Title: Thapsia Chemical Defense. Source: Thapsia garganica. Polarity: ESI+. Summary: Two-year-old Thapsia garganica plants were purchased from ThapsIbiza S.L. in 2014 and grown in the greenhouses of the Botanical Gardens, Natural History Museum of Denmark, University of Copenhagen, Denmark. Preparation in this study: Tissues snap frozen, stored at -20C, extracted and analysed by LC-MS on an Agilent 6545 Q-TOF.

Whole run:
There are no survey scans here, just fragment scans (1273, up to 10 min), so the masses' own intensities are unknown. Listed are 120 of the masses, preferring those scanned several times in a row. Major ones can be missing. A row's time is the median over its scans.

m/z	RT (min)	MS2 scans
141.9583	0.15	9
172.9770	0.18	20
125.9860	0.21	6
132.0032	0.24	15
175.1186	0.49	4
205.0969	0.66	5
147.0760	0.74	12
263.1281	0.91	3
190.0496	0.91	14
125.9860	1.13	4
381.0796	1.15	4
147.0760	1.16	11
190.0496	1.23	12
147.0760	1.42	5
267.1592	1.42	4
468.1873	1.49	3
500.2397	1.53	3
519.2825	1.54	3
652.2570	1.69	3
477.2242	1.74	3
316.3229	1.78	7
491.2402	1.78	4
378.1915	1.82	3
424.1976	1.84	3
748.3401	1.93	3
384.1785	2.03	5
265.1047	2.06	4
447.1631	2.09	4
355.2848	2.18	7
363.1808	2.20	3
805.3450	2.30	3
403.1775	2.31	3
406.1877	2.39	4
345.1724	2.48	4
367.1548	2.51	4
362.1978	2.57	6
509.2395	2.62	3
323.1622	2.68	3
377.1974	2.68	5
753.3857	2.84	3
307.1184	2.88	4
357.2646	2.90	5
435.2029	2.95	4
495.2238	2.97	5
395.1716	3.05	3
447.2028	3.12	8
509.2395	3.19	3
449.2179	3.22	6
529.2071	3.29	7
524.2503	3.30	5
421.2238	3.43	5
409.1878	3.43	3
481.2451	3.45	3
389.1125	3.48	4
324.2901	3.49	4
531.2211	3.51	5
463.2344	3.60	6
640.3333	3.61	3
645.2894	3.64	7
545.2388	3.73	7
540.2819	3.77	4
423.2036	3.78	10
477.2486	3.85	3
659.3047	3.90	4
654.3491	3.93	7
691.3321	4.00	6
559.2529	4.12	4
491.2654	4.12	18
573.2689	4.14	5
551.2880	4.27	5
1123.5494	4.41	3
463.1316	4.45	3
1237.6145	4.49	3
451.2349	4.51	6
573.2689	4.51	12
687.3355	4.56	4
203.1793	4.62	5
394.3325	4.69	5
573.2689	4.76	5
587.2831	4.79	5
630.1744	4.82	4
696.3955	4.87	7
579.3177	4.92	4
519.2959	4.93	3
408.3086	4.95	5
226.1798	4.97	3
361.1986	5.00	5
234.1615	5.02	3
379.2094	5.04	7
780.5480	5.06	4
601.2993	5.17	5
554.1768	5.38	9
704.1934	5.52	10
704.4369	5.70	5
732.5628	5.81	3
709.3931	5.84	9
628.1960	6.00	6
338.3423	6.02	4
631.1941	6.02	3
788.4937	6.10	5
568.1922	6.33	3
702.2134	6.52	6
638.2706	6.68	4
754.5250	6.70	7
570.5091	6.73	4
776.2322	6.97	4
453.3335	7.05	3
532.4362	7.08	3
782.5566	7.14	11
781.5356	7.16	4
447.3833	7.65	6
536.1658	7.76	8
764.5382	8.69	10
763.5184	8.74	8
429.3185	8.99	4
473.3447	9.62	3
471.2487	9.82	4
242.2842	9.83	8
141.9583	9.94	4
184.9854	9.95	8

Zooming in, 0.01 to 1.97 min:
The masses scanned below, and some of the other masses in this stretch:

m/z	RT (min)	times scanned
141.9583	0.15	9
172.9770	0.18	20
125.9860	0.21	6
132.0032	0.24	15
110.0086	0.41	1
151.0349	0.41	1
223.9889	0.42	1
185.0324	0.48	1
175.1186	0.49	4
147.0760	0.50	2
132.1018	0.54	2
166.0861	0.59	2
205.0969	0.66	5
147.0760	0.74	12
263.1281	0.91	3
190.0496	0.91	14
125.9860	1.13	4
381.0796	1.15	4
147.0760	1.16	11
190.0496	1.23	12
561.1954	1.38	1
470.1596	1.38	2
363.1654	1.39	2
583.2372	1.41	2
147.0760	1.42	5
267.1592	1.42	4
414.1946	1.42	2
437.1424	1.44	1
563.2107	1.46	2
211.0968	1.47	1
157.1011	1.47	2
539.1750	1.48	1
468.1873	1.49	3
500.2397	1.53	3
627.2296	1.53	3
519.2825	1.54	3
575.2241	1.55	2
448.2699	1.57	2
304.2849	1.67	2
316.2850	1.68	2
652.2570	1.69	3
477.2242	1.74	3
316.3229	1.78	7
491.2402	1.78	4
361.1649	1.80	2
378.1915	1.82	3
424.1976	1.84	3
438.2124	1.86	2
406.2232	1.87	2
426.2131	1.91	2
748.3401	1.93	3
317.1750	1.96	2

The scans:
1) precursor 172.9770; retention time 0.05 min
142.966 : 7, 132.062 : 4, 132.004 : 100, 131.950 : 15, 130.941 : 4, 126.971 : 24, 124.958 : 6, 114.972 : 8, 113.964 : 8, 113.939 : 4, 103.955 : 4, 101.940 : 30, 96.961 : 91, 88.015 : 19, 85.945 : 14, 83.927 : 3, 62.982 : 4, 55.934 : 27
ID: Likely inorganic or metal-containing ion.

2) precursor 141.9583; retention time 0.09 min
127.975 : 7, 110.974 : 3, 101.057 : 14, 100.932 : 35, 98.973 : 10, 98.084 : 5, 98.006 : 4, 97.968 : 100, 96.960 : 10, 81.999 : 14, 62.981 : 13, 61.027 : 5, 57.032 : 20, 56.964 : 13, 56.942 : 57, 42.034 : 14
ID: Likely inorganic or metal-containing ion.

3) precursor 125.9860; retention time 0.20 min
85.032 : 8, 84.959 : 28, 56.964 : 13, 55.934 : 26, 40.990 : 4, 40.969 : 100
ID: Likely inorganic or metal-containing ion.

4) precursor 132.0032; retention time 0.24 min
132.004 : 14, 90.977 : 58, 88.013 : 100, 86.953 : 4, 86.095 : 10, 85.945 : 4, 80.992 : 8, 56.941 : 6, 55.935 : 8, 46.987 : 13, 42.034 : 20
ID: Reads as salt cluster ion (C3H4NO2Na2+). This scan alone may not settle the call.

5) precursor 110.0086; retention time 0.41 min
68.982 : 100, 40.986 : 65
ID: Tentative composition CH4NO5+. This scan alone may not settle the call. Some main peaks are unassigned, so the spectrum may be mixed.

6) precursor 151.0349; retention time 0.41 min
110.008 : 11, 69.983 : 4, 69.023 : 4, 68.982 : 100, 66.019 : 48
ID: Tentative composition C3H7N2O5+. Another ion of the same compound would help confirm this. Some main peaks are unassigned, so the spectrum may be mixed.

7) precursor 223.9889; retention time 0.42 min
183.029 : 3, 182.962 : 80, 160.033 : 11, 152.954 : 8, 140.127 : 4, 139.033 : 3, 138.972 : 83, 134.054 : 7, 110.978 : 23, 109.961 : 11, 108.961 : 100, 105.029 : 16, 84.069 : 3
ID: Likely inorganic or metal-containing ion.

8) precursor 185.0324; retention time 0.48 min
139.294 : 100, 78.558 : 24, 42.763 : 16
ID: Ion formula C5H10KN2O3+; adduct and structure open. Another ion of the same compound would help confirm this. Some main peaks are unassigned, so the spectrum may be mixed.

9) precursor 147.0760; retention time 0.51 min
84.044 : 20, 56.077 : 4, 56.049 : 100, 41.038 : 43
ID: Likely Glutamine, NC(=O)CCC(N)C(=O)O (C5H10N2O3, [M+H]+). Class: Carboxylic acids and derivatives.
Ranked candidates for C5H10N2O3 [M+H]+:
  Glutamine, NC(=O)CCC(N)C(=O)O 88%
  none of these 12%
Annotated peaks:
  41.038 C3H5+
  56.049 C3H6N+
  84.044 C4H6NO+

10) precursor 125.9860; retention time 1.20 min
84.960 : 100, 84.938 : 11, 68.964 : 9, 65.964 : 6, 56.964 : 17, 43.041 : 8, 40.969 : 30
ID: Likely inorganic or metal-containing ion.

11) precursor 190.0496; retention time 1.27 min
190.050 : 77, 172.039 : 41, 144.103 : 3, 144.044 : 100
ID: Likely Kynurenic acid, O=C(O)c1cc(=O)c2ccccc2[nH]1 (C10H7NO3, [M+H]+).
Ranked candidates for C10H7NO3 [M+H]+:
  Kynurenic acid, O=C(O)c1cc(=O)c2ccccc2[nH]1 78%
  8-hydroxy-2-quinolinecarboxylic acid, O=C(O)c1ccc2cccc(O)c2n1 4%
  none of these 18%
Annotated peaks:
  144.044 C9H6NO+
  172.039 C10H6NO2+
  190.050 C10H8NO3+ (precursor)

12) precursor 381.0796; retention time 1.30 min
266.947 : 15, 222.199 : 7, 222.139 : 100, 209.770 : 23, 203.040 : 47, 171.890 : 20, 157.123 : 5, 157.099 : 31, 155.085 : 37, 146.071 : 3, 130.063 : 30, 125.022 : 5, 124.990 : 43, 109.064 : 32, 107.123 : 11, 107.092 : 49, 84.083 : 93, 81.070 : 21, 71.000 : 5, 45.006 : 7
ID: Small ions: 155.085 C12H11+, 81.070 C6H9+.

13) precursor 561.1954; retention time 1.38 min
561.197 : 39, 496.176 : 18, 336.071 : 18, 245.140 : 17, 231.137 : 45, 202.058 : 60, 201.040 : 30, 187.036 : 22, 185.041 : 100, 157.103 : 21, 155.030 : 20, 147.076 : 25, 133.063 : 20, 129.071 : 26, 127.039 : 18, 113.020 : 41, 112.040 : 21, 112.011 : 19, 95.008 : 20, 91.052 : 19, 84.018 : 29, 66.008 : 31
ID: Tentative composition C26H34NaO12+. This scan alone may not settle the call.
Ranked candidates for C26H34O12 [M+Na]+:
  borapetoside A, CC12CC(c3ccoc3)OC(=O)C1CC1OC(=O)C3(O)C(OC4OC(CO)C(O)C(O)C4O)CCC2C13C 11%
  none of these 89%
Annotated peaks:
  113.020 C3H6NaO3+
  127.039 C6H7O3+
  133.063 C7H10NaO+
  185.041 C6H10NaO5+
  187.036 C9H8NaO3+
  201.040 C8H9O6+
  202.058 C10H11NaO3+•
  231.137 C15H19O2+
  561.197 C26H34NaO12+ (precursor)

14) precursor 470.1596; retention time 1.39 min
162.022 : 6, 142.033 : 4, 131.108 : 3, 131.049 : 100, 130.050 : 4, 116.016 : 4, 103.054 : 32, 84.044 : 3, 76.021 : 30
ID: Tentative composition C20H28N3O8S+.
Annotated peaks:
  76.021 C2H6NS+
  103.054 C8H7+
  116.016 C4H6NOS+
  130.050 C5H8NO3+
  131.049 C9H7O+
  142.033 C6H8NOS+
  162.022 C5H8NO3S+

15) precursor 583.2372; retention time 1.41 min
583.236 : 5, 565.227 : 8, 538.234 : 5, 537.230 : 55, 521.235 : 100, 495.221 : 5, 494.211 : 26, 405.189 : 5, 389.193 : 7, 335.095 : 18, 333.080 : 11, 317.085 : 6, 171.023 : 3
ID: Losses from the precursor: CH2O2 to 537.230. Tentative formulas, best first: C26H40NaO13+ 0.17.

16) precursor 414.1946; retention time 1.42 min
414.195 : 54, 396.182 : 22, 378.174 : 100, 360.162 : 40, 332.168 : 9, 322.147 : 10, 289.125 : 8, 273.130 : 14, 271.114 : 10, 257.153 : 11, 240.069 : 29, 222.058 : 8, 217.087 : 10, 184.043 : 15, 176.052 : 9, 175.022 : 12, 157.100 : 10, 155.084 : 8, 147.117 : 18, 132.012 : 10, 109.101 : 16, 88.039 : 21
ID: Tentative composition C20H32NO6S+.
Annotated peaks:
  88.039 C3H6NO2+
  109.101 C8H13+
  147.117 C11H15+
  157.100 C12H13+
  176.052 C10H10NS+
  184.043 C8H10NO2S+
  222.058 C11H12NO2S+
  240.069 C11H14NO3S+
  257.153 C17H21O2+
  271.114 C17H19OS+
  273.130 C17H21OS+
  289.125 C17H21O2S+
  322.147 C17H24NO3S+
  332.168 C19H26NO2S+
  360.162 C20H26NO3S+
  378.174 C20H28NO4S+
  396.182 C20H30NO5S+
  414.195 C20H32NO6S+ (precursor)

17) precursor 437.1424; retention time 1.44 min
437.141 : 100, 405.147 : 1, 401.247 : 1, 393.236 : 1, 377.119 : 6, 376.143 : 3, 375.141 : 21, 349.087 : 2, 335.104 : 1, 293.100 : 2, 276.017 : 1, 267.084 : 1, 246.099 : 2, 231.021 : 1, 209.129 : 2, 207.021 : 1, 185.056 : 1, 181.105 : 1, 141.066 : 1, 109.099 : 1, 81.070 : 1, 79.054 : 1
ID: Tentative composition C19H26NaO10+.
Ranked candidates for C19H26O10 [M+Na]+:
  CC(O)(CC(=O)O)CC(=O)OCC1OC(OCc2ccccc2)C(O)C(O)C1O 19%
  none of these 81%
Annotated peaks:
  79.054 C6H7+
  181.105 C7H17O5+
  185.056 C10H10NaO2+
  349.087 C15H18NaO8+
  375.141 C18H24NaO7+
  377.119 C17H22NaO8+
  437.141 C19H26NaO10+ (precursor)

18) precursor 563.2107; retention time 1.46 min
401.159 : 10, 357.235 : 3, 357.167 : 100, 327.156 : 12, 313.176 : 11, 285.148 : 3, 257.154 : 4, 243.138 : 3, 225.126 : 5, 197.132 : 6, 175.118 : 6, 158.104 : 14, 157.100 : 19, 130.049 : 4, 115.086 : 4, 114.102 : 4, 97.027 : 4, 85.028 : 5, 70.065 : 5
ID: Tentative composition C26H36NaO12+. This scan alone may not settle the call.
Annotated peaks:
  85.028 C4H5O2+
  157.100 C12H13+
  197.132 C15H17+
  225.126 C16H17O+
  257.154 C17H21O2+
  313.176 C18H26NaO3+
  327.156 C18H24NaO4+
  401.159 C22H25O7+

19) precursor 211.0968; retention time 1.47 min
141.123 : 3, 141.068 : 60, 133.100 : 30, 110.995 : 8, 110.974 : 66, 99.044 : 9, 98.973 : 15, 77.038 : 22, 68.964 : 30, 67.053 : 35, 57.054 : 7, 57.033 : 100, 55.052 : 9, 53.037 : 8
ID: Tentative composition C11H15O4+.
Annotated peaks:
  57.033 C3H5O+
  67.053 C5H7+
  77.038 C6H5+
  99.044 C5H7O2+
  133.100 C10H13+

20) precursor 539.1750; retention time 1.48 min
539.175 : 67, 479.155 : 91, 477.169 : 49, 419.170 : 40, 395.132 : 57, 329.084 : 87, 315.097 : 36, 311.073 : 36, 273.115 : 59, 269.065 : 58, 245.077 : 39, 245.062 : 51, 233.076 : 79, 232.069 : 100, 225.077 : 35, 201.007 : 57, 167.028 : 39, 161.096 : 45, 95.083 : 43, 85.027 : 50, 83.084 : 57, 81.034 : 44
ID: Tentative composition C23H32NaO13+. This scan alone may not settle the call.
Ranked candidates for C23H32O13 [M+Na]+:
  COC(=O)CCc1ccc(OC)cc1OC1OC(COC(=O)CC(C)(O)CC(=O)O)C(O)C(O)C1O 10%
  COc1cc(C=CCO)cc(OC)c1OC1OC(COC(=O)CC(C)(O)CC(=O)O)C(O)C(O)C1O 7%
  none of these 83%
Annotated peaks:
  81.034 C5H5O+
  83.084 C6H11+
  161.096 C11H13O+
  232.069 C11H13NaO4+•
  245.062 C8H14NaO7+
  245.077 C12H14NaO4+
  269.065 C12H13O7+
  419.170 C22H27O8+
  477.169 C22H30NaO10+
  479.155 C23H27O11+
  539.175 C23H32NaO13+ (precursor)

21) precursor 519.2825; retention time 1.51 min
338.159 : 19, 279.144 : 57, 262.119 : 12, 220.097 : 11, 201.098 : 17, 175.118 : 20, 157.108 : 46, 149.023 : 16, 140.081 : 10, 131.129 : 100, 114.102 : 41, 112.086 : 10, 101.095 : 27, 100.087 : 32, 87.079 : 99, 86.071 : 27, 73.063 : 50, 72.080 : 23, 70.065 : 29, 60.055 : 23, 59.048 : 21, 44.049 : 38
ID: Small ions: 131.129 C5H15N4+, 112.086 C5H10N3+, 72.080 C4H10N+, 70.065 C4H8N+, 44.049 C2H6N+. Possible markers: 70.065 (proline immonium).

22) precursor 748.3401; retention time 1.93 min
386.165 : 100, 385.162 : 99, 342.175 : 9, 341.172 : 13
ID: Tentative formulas, best first: C34H54NO17+ 0.56. Top candidate: [M+NH4]+ of C34H50O17. Under C34H54NO17+: peaks explained: 386.165 C14H28NO11+, 385.162 C22H25O6+, 342.175 C13H28NO9+, 341.172 C21H25O4+.

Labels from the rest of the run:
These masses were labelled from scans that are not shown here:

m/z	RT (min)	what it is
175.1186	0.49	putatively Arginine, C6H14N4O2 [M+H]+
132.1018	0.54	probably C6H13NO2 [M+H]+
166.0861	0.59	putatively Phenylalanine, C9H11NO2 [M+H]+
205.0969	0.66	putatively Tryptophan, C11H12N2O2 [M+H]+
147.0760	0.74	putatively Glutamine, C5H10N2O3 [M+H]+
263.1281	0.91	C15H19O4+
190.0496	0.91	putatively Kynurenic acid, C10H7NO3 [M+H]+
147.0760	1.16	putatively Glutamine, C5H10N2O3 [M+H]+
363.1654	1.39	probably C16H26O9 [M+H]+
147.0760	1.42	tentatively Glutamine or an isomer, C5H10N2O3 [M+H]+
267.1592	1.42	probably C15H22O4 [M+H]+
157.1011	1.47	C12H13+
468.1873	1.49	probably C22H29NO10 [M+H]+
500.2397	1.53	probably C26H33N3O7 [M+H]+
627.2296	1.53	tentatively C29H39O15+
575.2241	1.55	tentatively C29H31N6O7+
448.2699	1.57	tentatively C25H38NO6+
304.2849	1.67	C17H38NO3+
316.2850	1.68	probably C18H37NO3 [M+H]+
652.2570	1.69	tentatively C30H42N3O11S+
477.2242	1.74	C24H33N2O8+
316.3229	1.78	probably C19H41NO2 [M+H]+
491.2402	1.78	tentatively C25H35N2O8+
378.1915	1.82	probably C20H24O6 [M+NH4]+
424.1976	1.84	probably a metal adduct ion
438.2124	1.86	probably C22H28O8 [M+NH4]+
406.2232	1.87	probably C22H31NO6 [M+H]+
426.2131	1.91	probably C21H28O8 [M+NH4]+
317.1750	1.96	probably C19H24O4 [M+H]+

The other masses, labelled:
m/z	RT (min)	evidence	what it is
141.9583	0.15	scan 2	probably an inorganic or metal-containing ion
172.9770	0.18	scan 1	probably an inorganic or metal-containing ion
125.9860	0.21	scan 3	probably an inorganic or metal-containing ion
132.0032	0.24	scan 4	probably a salt cluster ion
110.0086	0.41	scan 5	tentatively CH4NO5+ (the spectrum may be mixed)
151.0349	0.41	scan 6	tentatively C3H7N2O5+ (the spectrum may be mixed)
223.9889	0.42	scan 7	probably an inorganic or metal-containing ion
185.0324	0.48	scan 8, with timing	probably [M+K]+ of the molecule that gives 147.0760 (likely Glutamine)
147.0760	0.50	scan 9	likely Glutamine, C5H10N2O3 [M+H]+
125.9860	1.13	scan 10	probably an inorganic or metal-containing ion
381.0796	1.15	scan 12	not assigned
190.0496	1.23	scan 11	likely Kynurenic acid, C10H7NO3 [M+H]+
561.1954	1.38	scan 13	tentatively C26H34NaO12+
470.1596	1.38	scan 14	tentatively C20H28N3O8S+
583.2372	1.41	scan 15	not assigned
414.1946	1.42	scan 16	tentatively C20H32NO6S+
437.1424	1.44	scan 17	tentatively C19H26NaO10+
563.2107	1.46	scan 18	tentatively C26H36NaO12+
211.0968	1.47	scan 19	tentatively C11H15O4+
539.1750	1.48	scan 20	tentatively C23H32NaO13+
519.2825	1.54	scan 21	not assigned
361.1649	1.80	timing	probably [M+H]+ of the molecule that gives 378.1915 (C20H24O6)
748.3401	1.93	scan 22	not assigned

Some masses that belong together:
- At 0.50 min, 2 masses probably come from one molecule, likely Glutamine (C5H10N2O3): 147.0760 [M+H]+ and 185.0324 [M+K]+.
- At 1.82 min, 2 masses probably come from one molecule, C20H24O6: 378.1915 [M+NH4]+ and 361.1649 [M+H]+.